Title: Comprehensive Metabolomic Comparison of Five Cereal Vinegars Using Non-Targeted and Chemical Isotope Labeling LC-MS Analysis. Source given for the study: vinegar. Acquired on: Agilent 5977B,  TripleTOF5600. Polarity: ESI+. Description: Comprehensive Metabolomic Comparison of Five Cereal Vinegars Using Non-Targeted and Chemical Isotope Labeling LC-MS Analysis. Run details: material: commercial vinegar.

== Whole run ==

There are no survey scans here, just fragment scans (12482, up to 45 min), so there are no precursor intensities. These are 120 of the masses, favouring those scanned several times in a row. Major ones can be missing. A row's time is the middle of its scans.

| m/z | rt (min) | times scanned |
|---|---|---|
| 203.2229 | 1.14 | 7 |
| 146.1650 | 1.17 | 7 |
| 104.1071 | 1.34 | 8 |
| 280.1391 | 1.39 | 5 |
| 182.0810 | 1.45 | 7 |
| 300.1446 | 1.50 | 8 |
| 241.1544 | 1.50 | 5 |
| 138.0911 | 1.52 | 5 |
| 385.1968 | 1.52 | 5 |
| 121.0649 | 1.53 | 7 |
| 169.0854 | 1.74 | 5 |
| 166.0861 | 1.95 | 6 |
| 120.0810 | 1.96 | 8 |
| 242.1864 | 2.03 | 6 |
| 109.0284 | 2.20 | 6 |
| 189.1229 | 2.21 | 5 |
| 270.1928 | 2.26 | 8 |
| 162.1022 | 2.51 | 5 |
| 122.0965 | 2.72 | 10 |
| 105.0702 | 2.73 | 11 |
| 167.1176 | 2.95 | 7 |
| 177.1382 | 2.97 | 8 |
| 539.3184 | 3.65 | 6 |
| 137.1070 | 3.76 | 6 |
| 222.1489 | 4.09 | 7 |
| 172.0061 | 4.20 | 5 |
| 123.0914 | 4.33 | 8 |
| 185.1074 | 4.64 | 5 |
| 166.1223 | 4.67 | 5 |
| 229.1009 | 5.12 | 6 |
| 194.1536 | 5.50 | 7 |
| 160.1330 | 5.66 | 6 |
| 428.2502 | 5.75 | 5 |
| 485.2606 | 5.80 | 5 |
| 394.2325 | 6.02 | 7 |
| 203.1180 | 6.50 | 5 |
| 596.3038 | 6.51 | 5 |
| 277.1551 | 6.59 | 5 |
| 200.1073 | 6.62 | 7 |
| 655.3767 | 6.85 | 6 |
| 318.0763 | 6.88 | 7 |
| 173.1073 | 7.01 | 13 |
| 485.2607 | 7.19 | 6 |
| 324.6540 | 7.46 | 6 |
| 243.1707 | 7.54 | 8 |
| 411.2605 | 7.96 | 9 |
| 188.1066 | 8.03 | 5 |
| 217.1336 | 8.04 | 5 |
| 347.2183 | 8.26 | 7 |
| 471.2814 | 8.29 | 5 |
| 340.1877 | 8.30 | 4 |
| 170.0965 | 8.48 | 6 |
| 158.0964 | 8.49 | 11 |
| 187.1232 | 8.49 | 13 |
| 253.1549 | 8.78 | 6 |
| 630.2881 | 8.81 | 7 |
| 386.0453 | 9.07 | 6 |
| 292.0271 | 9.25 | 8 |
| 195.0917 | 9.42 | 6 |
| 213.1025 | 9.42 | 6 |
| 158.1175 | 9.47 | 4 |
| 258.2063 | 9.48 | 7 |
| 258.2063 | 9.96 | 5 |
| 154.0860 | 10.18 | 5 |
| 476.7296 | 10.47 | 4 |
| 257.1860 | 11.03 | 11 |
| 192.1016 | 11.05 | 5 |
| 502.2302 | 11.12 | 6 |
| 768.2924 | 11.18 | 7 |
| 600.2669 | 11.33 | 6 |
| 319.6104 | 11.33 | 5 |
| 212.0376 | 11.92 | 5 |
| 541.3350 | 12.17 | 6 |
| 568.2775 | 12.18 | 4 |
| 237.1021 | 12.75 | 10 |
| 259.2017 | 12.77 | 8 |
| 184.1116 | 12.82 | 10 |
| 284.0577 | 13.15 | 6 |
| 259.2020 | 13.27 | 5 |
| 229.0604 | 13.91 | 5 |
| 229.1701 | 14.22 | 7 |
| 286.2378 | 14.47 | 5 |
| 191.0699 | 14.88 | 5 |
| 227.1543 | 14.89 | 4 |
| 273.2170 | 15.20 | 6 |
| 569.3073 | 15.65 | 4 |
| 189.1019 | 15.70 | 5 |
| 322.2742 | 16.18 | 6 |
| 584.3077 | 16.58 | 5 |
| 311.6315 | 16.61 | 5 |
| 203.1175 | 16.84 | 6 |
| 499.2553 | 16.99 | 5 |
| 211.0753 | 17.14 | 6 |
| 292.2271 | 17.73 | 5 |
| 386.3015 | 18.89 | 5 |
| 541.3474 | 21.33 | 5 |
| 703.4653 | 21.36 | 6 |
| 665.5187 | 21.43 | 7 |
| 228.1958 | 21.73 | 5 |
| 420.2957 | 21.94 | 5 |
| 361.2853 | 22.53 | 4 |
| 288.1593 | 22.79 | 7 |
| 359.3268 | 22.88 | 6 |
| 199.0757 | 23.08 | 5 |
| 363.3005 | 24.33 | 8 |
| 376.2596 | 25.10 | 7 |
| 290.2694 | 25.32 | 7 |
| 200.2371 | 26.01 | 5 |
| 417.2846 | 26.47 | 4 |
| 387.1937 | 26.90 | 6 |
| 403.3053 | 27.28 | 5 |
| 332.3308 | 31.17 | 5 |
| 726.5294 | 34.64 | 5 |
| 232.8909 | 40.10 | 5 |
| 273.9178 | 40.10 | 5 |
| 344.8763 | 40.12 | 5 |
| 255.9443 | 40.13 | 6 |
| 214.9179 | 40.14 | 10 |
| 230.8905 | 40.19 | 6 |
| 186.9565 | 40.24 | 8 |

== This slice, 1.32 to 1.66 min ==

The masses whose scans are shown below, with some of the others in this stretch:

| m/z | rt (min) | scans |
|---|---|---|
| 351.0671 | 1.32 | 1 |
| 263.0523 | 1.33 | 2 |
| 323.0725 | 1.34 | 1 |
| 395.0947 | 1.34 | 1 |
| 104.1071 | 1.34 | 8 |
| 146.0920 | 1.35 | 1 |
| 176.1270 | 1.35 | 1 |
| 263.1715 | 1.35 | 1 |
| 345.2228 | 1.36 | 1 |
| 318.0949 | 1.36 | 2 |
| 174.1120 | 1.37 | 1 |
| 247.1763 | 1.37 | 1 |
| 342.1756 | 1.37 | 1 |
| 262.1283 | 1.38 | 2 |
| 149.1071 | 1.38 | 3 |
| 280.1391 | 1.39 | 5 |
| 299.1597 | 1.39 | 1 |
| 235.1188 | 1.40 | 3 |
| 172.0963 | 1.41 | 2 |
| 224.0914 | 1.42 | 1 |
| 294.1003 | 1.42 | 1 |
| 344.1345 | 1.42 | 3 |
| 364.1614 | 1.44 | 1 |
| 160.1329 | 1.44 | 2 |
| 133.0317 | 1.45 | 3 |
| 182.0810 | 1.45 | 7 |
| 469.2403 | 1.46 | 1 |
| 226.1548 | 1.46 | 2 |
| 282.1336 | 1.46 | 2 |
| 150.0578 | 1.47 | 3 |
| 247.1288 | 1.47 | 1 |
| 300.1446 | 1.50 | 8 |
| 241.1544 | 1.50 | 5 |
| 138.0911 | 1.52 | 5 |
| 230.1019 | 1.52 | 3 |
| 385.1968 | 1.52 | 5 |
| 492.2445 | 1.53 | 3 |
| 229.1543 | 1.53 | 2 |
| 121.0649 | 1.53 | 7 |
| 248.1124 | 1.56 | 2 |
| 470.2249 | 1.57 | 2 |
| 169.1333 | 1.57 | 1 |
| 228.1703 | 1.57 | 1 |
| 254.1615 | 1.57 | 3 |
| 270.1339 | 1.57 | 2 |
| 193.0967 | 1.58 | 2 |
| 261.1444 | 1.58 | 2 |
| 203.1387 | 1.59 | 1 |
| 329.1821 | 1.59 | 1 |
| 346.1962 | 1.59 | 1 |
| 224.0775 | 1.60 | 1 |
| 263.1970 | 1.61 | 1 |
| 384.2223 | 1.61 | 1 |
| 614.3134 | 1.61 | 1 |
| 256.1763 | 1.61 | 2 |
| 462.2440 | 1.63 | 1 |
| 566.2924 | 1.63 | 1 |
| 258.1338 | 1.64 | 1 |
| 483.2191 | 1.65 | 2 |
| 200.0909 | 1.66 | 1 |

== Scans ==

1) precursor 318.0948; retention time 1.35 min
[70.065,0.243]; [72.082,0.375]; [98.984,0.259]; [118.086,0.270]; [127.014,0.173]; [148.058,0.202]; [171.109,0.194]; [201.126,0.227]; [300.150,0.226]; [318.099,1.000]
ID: Low-mass fragments fit 118.086 C5H12NO2+, 72.082 C4H10N+, 70.065 C4H8N+. Commonly read as 70.065 (proline immonium), though other structures fit.

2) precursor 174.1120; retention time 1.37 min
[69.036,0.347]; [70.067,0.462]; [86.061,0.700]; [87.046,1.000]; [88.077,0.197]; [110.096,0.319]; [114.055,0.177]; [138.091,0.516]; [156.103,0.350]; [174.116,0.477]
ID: Composition C8H16NO3+; not identified further. This scan alone may not settle the call.

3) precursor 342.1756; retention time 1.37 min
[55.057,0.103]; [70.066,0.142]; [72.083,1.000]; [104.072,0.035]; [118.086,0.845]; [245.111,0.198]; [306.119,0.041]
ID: Low-mass fragments fit 118.086 C5H12NO2+, 70.066 C4H8N+.

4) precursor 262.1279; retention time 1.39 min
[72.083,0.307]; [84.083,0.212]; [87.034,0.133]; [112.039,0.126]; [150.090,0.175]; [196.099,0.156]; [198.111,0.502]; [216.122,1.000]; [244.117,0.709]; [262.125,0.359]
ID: Composition C11H20NO6+; not identified further. Another ion of the same compound would help confirm this.
Fragment ions: 112.039: C5H6NO2+ | 216.122: C10H18NO4+ (CH2O2 lost) | 244.117: C11H18NO5+ (H2O lost)

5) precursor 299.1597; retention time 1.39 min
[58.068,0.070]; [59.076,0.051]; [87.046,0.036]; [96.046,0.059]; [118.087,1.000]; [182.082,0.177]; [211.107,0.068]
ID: Tentative composition C14H23N2O5+. Another ion of the same compound would help confirm this.
Fragment ions: 96.046: C5H6NO+ | 118.087: C5H12NO2+ | 182.082: C9H12NO3+

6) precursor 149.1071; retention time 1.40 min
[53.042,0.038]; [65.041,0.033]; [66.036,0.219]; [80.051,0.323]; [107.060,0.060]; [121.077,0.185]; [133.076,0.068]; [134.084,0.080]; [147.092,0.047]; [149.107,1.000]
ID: Ion C9H13N2+, likely [M+H]+ of C9H12N2; structure open.

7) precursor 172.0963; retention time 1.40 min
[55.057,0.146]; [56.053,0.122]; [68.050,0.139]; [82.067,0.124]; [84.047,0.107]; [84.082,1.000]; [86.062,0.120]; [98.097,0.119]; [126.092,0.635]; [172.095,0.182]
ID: Ion C8H14NO3+, likely [M+H]+ of C8H13NO3; structure open.
Fragment ions: 68.050: C4H6N+ | 84.082: C5H10N+ (C3H4O3 lost) | 98.097: C6H12N+ (C2H2O3 lost) | 126.092: C7H12NO+ (CH2O2 lost)

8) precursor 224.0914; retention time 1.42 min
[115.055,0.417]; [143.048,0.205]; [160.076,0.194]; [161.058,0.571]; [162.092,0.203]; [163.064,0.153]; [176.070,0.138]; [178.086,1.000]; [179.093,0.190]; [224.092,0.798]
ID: Ion C11H14NO4+, likely [M+H]+ of C11H13NO4; structure open.
Fragment ions: 115.055: C9H7+ | 160.076: C10H10NO+ (CH2O2 + H2O lost) | 162.092: C10H12NO+ (CH2O3 lost) | 178.086: C10H12NO2+ (CH2O2 lost) | 224.092: C11H14NO4+ (precursor)
Structure candidates for C11H13NO4 [M+H]+, most likely first: 33% CC1(C(=O)O)NCCc2cc(O)c(O)cc21 | 17% CC1NC(C(=O)O)Cc2cc(O)c(O)cc21 | 50% not listed

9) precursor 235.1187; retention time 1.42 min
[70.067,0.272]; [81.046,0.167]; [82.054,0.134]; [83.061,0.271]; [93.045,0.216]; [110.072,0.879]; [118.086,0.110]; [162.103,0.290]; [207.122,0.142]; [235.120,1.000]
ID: C11H14N4O2, seen as [M+H]+. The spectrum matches Cyclo(his-pro), O=C1NC(Cc2cnc[nH]2)C(=O)N2CCCC12 (MSI level 2). Class: Organic acids and derivatives > Carboxylic acids and derivatives.
Fragment ions: 83.061: C4H7N2+ | 93.045: C5H5N2+ | 110.072: C5H8N3+ | 162.103: C9H12N3+ (C2H3NO2 lost) | 235.120: C11H15N4O2+ (precursor)

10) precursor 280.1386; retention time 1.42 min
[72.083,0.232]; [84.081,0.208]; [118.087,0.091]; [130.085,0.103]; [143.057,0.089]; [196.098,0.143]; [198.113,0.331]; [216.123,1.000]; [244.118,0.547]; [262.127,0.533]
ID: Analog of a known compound (CC(C)(C)C(N)C(=O)OCC(=O)C(O)C(O)C(O)CO); mass difference -14.0157, -CH2. So [M+H]+ of C11H21NO7. Probably one CH2 fewer (demethylated form or lower homolog); the site is not known. Treat the relationship as a lead only.
Fragment ions: 84.081: C5H10N+ | 118.087: C5H12NO2+ | 196.098: C10H14NO3+ | 198.113: C10H16NO3+ | 216.123: C10H18NO4+ (CH2O2 + H2O lost) | 244.118: C11H18NO5+ (2 H2O lost) | 262.127: C11H20NO6+ (H2O lost)

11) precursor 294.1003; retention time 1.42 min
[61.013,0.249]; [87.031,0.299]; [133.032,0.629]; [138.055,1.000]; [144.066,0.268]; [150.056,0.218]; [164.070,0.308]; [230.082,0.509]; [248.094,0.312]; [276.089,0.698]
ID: Composition C11H20NO6S+; not identified further.
Fragment ions: 133.032: C5H9O2S+ | 138.055: C7H8NO2+ | 144.066: C6H10NO3+ | 150.056: C8H8NO2+ | 164.070: C9H10NO2+

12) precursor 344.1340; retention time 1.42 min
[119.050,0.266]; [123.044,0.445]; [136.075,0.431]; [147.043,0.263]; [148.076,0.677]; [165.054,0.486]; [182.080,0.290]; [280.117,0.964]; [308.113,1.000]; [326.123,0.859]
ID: Ion C15H22NO8+, likely [M+H]+ of C15H21NO8; structure open. Likely class: Carboxylic acids and derivatives.
Fragment ions: 119.050: C8H7O+ | 123.044: C7H7O2+ | 136.075: C8H10NO+ | 148.076: C9H10NO+ | 280.117: C14H18NO5+ (CH2O2 + H2O lost) | 308.113: C15H18NO6+ (2 H2O lost) | 326.123: C15H20NO7+ (H2O lost)
Structure candidates for C15H21NO8 [M+H]+, most likely first: 18% N-(1-deoxy-fructopyranos-1-yl)-tyrosine betaine, O=C(O)C(Cc1ccc(O)cc1)NCC1(O)OCC(O)C(O)C1O | 17% N-Fructosyl tyrosine, O=C(O)C(Cc1ccc(O)cc1)NCC1(O)OC(CO)C(O)C1O | 3% O=C(O)C(Cc1ccc(O)cc1)NCC(=O)C(O)C(O)C(O)CO | 62% not listed

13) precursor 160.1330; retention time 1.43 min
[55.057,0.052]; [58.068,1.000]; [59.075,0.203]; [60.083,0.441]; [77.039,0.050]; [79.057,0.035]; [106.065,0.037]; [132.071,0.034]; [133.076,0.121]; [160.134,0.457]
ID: Composition C8H18NO2+; not identified further. Much of the strong signal is not assigned to this ion.

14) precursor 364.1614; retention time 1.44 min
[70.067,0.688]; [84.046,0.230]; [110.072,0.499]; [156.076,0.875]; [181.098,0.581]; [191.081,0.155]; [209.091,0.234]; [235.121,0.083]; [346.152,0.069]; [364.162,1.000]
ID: Ion C16H22N5O5+, likely [M+H]+ of C16H21N5O5; structure open. Likely class: Polypeptides.
Fragment ions: 110.072: C5H8N3+ | 156.076: C6H10N3O2+ | 181.098: C9H13N2O2+ | 191.081: C10H11N2O2+ | 209.091: C8H11N5O2+• | 346.152: C16H20N5O4+ (H2O lost) | 364.162: C16H22N5O5+ (precursor)
Structure candidates, most likely first: 17% O=C1CCC(C(=O)N2CCCC2C(=O)NC(Cc2cnc[nH]2)C(=O)O)N1 as [M+H]+ (in silico) | 8% NC(CCC(=O)O)C(=O)N1CCCC1C(=O)NC(Cc1cnc[nH]1)C(=O)O as [M+H-H2O]+ | 3% O=C1CCC(C(=O)NC(CC2C=NC=N2)C(=O)N2CCCC2C(=O)O)N1 as [M+H]+ | 72% not listed

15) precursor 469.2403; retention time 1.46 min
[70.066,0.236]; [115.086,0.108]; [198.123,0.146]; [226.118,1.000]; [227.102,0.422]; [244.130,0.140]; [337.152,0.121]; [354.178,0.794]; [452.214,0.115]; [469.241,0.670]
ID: Ion C20H33N6O7+, likely [M+H]+ of C20H32N6O7; structure open. Likely class: Polypeptides.
Fragment ions: 70.066: C4H8N+ | 198.123: C7H14N6O+• | 227.102: C10H15N2O4+ | 244.130: C10H18N3O4+ | 337.152: C15H21N4O5+ | 354.178: C15H24N5O5+ | 452.214: C20H30N5O7+ (NH3 lost) | 469.241: C20H33N6O7+ (precursor)
Structure candidates for C20H32N6O7 [M+H]+, most likely first: 16% NC(=O)CCC(NC(=O)C1CCCN1)C(=O)NC(CCC(N)=O)C(=O)N1CCCC1C(=O)O (in silico) | 84% not listed

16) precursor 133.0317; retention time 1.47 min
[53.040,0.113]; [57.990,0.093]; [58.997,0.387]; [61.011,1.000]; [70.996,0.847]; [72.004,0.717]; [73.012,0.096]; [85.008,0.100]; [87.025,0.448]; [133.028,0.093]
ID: Composition C5H9O2S+; not identified further. Another ion of the same compound would help confirm this.
Fragment ions: 53.040: C4H5+ (CH4O2S lost) | 61.011: C2H5S+ (C3H4O2 lost) | 70.996: C3H3S+ (C2H6O2 lost) | 73.012: C3H5S+ (C2H4O2 lost)

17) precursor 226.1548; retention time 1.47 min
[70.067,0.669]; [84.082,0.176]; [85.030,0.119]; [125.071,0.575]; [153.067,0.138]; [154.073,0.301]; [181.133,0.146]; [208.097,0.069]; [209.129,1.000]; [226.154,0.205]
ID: Ion C11H20N3O2+, likely [M+H]+ of C11H19N3O2; structure open. Likely class: Carboxylic acids and derivatives.
Fragment ions: 84.082: C5H10N+ | 125.071: C6H9N2O+ | 153.067: C7H9N2O2+ (C4H11N lost) | 154.073: C7H10N2O2+• | 209.129: C11H17N2O2+ (NH3 lost) | 226.154: C11H20N3O2+ (precursor)

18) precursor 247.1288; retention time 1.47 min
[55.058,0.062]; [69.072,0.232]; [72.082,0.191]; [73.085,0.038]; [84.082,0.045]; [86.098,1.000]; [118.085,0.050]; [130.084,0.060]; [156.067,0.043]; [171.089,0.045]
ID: Composition C10H19N2O5+; not identified further. This scan alone may not settle the call. Much of the strong signal is not assigned to this ion.

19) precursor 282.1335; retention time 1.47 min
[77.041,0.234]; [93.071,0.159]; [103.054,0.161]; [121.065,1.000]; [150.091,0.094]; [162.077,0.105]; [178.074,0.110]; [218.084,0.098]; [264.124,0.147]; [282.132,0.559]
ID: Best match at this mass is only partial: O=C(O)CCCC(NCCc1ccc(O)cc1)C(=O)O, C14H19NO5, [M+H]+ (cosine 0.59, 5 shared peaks). Losses from the precursor: H2O to 264.124. Low-mass fragments fit 103.054 C8H7+, 93.071 C7H9+.

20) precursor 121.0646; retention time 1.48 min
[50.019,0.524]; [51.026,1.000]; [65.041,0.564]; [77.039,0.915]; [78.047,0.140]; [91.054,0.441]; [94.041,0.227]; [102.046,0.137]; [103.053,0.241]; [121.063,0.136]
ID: Composition C8H9O+; not identified further. Another ion of the same compound would help confirm this.

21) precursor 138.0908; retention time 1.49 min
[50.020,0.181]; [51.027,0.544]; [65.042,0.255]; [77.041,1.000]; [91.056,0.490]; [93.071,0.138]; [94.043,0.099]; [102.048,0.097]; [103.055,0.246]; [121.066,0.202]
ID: Composition C8H12NO+; not identified further. Another ion of the same compound would help confirm this. Much of the strong signal is not assigned to this ion.

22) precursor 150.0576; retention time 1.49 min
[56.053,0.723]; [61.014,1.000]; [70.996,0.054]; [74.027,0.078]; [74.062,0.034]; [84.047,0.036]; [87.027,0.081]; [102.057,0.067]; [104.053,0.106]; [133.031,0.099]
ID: Composition C5H12NO2S+; not identified further. This scan alone may not settle the call. Much of the strong signal is not assigned to this ion.

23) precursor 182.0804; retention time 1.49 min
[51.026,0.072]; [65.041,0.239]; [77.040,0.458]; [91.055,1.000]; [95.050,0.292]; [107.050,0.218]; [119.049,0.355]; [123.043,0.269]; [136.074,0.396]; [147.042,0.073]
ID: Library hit: Tyrosine; C9H11NO3; [M+H]+; NC(Cc1ccc(O)cc1)C(=O)O. Class: Carboxylic acids and derivatives.
Fragment ions: 91.055: C7H7+ benzyl/tropylium | 95.050: C6H7O+ (*c1ccc(O)cc1) | 107.050: C7H7O+ hydroxybenzyl | 119.049: C8H7O+ (CH5NO2 lost) | 123.043: C7H7O2+ (C2H5NO lost)

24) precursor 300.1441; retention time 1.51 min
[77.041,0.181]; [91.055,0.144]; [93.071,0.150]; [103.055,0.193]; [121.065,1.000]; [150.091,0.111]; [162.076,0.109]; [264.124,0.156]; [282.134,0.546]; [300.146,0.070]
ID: Ion C14H22NO6+, likely [M+H]+ of C14H21NO6; structure open.
Fragment ions: 91.055: C7H7+ | 93.071: C7H9+ | 103.055: C8H7+ | 121.065: C8H9O+ | 162.076: C6H12NO4+ | 264.124: C14H18NO4+ (2 H2O lost) | 282.134: C14H20NO5+ (H2O lost) | 300.146: C14H22NO6+ (precursor)
Structure candidates for C14H21NO6 [M+H]+, most likely first: 6% Oc1ccc(CCNCC2(O)OCC(O)C(O)C2O)cc1 (in silico) | 5% OCC1OC(O)(CNCCc2ccc(O)cc2)C(O)C1O (in silico) | 89% not listed

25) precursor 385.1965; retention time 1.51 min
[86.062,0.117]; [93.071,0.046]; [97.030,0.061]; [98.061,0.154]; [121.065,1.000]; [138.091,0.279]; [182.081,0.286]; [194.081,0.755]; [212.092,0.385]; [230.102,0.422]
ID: Tentative composition C18H29N2O7+.
Fragment ions: 93.071: C7H9+ | 97.030: C5H5O2+ | 98.061: C5H8NO+ | 121.065: C8H9O+ | 138.091: C8H12NO+ | 182.081: C9H12NO3+ | 194.081: C10H12NO3+ | 212.092: C10H14NO4+ | 230.102: C10H16NO5+
Structure candidates for C18H28N2O7 [M+H]+, most likely first: 9% NCCc1ccc(OC(=O)CCCNCC(=O)C(O)C(O)C(O)CO)cc1 (in silico) | 3% O=C(CCCNCC1(O)OC(CO)C(O)C1O)NCCc1ccc(O)cc1 (in silico) | 88% not listed

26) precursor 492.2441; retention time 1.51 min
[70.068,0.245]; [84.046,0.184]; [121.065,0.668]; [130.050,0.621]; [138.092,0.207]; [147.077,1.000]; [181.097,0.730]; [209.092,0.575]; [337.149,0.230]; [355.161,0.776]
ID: Ion C23H34N5O7+, likely [M+H]+ of C23H33N5O7; structure open.
Fragment ions: 121.065: C8H9O+ | 130.050: C5H8NO3+ | 138.092: C8H12NO+ | 147.077: C5H11N2O3+ | 181.097: C9H13N2O2+ | 209.092: C10H13N2O3+ | 355.161: C15H23N4O6+
Structure candidates for C23H33N5O7 [M+H]+, most likely first: 12% NC(=O)CCC(NC(=O)C1CCCN1C(=O)C(N)CCC(=O)NCCc1ccc(O)cc1)C(=O)O (in silico) | 88% not listed

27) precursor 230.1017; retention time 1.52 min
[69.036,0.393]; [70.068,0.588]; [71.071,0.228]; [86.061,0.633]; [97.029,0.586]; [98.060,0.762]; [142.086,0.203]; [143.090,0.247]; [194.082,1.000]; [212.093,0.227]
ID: Tentative composition C10H16NO5+.
Fragment ions: 97.029: C5H5O2+ | 98.060: C5H8NO+ | 142.086: C7H12NO2+ (C3H4O3 lost) | 194.082: C10H12NO3+ (2 H2O lost) | 212.093: C10H14NO4+ (H2O lost)

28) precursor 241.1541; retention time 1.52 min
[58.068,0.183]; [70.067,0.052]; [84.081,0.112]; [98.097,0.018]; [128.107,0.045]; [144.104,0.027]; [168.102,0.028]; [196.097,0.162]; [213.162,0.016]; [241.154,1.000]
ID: Composition C12H21N2O3+; not identified further. Likely class: Carboxylic acids and derivatives.
Fragment ions: 84.081: C5H10N+ | 98.097: C6H12N+ | 128.107: C7H14NO+ | 168.102: C9H14NO2+ (C3H7NO lost) | 196.097: C10H14NO3+ (C2H7N lost) | 241.154: C12H21N2O3+ (precursor)

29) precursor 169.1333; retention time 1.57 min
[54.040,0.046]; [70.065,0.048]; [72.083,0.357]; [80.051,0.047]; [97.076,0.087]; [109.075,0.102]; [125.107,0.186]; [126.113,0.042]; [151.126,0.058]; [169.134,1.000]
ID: Composition C9H17N2O+; not identified further. Another ion of the same compound would help confirm this.

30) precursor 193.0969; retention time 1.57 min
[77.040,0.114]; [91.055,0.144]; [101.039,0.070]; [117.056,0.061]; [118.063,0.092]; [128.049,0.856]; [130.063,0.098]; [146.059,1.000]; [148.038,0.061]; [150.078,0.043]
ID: Ion C10H13N2O2+, likely [M+H]+ of C10H12N2O2; structure open.
Fragment ions: 91.055: C7H7+ | 101.039: C8H5+ (C2H8N2O2 lost) | 128.049: C9H6N+ | 146.059: C9H8NO+ (CH5NO lost)
Structure candidates for C10H12N2O2 [M+H]+, most likely first: 29% 3-(2-aminoethyl)-3-hydroxy-1H-indol-2-one, NCCC1(O)C(=O)Nc2ccccc21 | 8% 3-(2-aminoethyl)indole-3,4-diol, NCCC1(O)C=Nc2cccc(O)c21 | 63% not listed

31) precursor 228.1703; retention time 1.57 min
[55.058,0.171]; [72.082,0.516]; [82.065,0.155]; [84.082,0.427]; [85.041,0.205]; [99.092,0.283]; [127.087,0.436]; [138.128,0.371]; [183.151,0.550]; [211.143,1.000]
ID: Composition C11H22N3O2+; not identified further. This scan alone may not settle the call.

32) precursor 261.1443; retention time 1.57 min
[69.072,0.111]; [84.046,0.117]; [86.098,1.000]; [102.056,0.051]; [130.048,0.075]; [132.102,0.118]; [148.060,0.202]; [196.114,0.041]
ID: Tentative composition C11H21N2O5+. The call may need more than this one scan.
Fragment ions: 86.098: C5H12N+ | 102.056: C4H8NO2+ | 132.102: C6H14NO2+
Structure candidates for C11H20N2O5 [M+H]+, most likely first: 31% CC(C)CC(NC(CCC(N)=O)C(=O)O)C(=O)O | 7% gamma-Glutamylleucine, CC(C)CC(NC(=O)CCC(N)C(=O)O)C(=O)O | 62% not listed

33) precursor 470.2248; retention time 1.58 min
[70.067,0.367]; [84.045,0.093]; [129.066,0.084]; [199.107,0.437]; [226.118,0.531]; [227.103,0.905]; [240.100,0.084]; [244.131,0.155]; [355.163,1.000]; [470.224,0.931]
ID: Composition C20H32N5O8+; not identified further.
Fragment ions: 84.045: C4H6NO+ | 129.066: C5H9N2O2+ | 199.107: C9H15N2O3+ | 226.118: C10H16N3O3+ | 227.103: C10H15N2O4+ | 355.163: C15H23N4O6+ | 470.224: C20H32N5O8+ (precursor)

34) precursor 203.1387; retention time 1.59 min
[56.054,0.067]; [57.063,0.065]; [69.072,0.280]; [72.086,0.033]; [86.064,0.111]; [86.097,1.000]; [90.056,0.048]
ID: Ion C9H19N2O3+, likely [M+H]+ of C9H18N2O3; structure open. Likely class: Carboxylic acids and derivatives. This scan alone may not settle the call.
Fragment ions: 86.097: C5H12N+ | 90.056: C3H8NO2+
Structure candidates for C9H18N2O3 [M+H]+, most likely first: 12% Leu-ala, CC(C)CC(N)C(=O)NC(C)C(=O)O | 5% Ala-Ile, CCC(C)C(NC(=O)C(C)N)C(=O)O | 4% H-ile-ala-oh, CCC(C)C(N)C(=O)NC(C)C(=O)O | 79% not listed

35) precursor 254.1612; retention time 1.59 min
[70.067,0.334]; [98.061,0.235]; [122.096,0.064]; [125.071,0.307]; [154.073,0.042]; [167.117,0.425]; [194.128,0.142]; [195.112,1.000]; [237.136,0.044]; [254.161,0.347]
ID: Tentatively Verpacamide A, NC(N)=NCCCC1NC(=O)C2CCCN2C1=O or a related isomer (C11H19N5O2, [M+H]+). Likely class: Carboxylic acids and derivatives.
Fragment ions: 98.061: C5H8NO+ | 122.096: C8H12N+ | 125.071: C6H9N2O+ | 154.073: C5H8N5O+ | 167.117: C7H13N5+• | 194.128: C10H16N3O+ (CH4N2O lost) | 195.112: C8H13N5O+• | 237.136: C11H17N4O2+ (NH3 lost) | 254.161: C11H20N5O2+ (precursor)

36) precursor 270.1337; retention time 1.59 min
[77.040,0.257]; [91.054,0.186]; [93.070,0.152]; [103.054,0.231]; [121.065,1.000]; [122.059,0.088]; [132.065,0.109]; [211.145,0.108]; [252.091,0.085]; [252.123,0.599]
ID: Ion C13H20NO5+, likely [M+H]+ of C13H19NO5; structure open.
Fragment ions: 77.040: C6H5+ | 91.054: C7H7+ | 93.070: C7H9+ | 103.054: C8H7+ | 121.065: C8H9O+ | 122.059: C7H8NO+ | 132.065: C5H10NO3+ | 252.123: C13H18NO4+ (H2O lost)

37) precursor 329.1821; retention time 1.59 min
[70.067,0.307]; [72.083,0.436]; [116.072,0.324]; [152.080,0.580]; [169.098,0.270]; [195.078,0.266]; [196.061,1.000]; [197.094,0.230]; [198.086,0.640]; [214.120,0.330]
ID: Tentatively Val-Asn-Pro, CC(C)C(N)C(=O)NC(CC(N)=O)C(=O)N1CCCC1C(=O)O or a related isomer (C14H24N4O5, [M+H]+).
Fragment ions: 116.072: C5H10NO2+ | 169.098: C8H13N2O2+ | 195.078: C9H11N2O3+ | 196.061: C9H10NO4+ | 197.094: C9H13N2O3+ | 214.120: C9H16N3O3+
Structure candidates for C14H24N4O5 [M+H]+, most likely first: 29% Val-Asn-Pro, CC(C)C(N)C(=O)NC(CC(N)=O)C(=O)N1CCCC1C(=O)O | 71% not listed

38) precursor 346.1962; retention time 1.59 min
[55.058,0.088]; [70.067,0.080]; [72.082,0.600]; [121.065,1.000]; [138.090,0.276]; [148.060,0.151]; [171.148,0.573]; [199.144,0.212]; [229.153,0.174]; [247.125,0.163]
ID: No annotation.

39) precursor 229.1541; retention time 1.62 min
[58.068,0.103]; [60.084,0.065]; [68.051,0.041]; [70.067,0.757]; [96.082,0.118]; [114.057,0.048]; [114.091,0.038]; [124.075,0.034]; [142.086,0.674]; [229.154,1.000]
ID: Composition C11H21N2O3+; not identified further. This scan alone may not settle the call.

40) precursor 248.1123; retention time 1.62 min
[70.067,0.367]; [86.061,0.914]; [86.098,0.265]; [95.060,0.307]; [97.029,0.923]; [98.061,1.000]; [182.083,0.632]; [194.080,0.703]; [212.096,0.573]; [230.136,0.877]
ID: Tentative composition C10H18NO6+.

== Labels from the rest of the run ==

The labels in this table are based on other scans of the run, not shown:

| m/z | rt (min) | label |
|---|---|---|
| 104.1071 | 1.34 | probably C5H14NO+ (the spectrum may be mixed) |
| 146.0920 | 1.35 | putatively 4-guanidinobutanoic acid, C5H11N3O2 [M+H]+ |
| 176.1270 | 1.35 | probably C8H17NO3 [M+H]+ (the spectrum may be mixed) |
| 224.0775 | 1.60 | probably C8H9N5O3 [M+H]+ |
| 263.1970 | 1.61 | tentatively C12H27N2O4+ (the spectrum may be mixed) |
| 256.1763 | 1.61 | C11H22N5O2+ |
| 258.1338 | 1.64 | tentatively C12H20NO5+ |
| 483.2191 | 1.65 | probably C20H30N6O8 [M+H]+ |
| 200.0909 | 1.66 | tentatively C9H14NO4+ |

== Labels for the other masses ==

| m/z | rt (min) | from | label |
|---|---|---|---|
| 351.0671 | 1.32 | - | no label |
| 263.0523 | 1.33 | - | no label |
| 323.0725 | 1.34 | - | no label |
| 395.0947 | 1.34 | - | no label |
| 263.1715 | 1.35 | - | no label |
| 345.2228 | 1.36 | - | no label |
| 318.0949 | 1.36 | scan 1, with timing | probably [M+K]+ of the molecule that gives 280.1391 (C11H21NO7) |
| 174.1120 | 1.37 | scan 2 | probably C8H16NO3+ |
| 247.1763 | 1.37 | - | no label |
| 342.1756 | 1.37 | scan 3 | no label |
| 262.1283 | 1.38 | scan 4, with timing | probably [M+H-H2O]+ of the molecule that gives 280.1391 (C11H21NO7) |
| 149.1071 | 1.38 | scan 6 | probably C9H12N2 [M+H]+ |
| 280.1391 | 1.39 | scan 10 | probably C11H21NO7 [M+H]+ |
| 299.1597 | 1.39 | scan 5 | tentatively C14H23N2O5+ |
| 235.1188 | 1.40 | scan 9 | putatively Cyclo(his-pro), C11H14N4O2 [M+H]+ |
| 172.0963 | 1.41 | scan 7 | probably C8H13NO3 [M+H]+ |
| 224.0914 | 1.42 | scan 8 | probably C11H13NO4 [M+H]+ |
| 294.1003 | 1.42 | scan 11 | C11H20NO6S+ |
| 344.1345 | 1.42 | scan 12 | probably C15H21NO8 [M+H]+ |
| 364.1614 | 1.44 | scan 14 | probably C16H21N5O5 [M+H]+ |
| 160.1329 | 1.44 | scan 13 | probably C8H18NO2+ (the spectrum may be mixed) |
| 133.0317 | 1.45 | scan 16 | probably C5H9O2S+ |
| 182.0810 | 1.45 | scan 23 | putatively Tyrosine, C9H11NO3 [M+H]+ |
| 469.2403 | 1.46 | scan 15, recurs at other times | probably C20H32N6O7 [M+H]+ (perhaps background, or a peak's tail) |
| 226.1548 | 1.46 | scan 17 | probably C11H19N3O2 [M+H]+ |
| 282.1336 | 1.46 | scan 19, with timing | probably [M+H-H2O]+ of the molecule that gives 300.1446 (C14H21NO6) |
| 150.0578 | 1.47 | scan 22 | probably C5H12NO2S+ (the spectrum may be mixed) |
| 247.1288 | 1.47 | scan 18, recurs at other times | probably C10H19N2O5+ (the spectrum may be mixed) (perhaps background, or a peak's tail) |
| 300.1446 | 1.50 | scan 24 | probably C14H21NO6 [M+H]+ |
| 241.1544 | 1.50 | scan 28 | C12H21N2O3+ |
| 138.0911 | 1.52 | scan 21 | probably C8H12NO+ (the spectrum may be mixed) |
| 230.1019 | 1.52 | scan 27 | tentatively C10H16NO5+ |
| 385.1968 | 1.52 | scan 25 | tentatively C18H29N2O7+ |
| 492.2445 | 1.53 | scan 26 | probably C23H33N5O7 [M+H]+ |
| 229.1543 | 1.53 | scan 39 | probably C11H21N2O3+ |
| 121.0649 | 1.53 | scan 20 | probably C8H9O+ |
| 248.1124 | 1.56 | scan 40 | tentatively C10H18NO6+ |
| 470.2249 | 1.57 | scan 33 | C20H32N5O8+ |
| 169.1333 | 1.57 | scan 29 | probably C9H17N2O+ |
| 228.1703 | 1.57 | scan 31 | probably C11H22N3O2+ |
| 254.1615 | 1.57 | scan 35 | tentatively Verpacamide A or an isomer, C11H19N5O2 [M+H]+ |
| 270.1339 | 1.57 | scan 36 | probably C13H19NO5 [M+H]+ |
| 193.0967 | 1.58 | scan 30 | probably C10H12N2O2 [M+H]+ |
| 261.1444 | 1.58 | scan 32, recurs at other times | tentatively C11H21N2O5+ (perhaps background, or a peak's tail) |
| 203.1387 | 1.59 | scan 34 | probably C9H18N2O3 [M+H]+ |
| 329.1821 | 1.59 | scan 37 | tentatively Val-Asn-Pro or an isomer, C14H24N4O5 [M+H]+ |
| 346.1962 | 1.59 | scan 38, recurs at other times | no label (perhaps background, or a peak's tail) |
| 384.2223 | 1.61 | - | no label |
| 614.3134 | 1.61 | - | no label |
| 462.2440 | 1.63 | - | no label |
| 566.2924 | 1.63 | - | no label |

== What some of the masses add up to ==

- At 1.39 min, 3 masses probably come from one molecule, C11H21NO7: 280.1391 [M+H]+, 318.0949 [M+K]+ and 262.1283 [M+H-H2O]+.
- At 1.50 min, 2 masses probably come from one molecule, C14H21NO6: 300.1446 [M+H]+ and 282.1336 [M+H-H2O]+.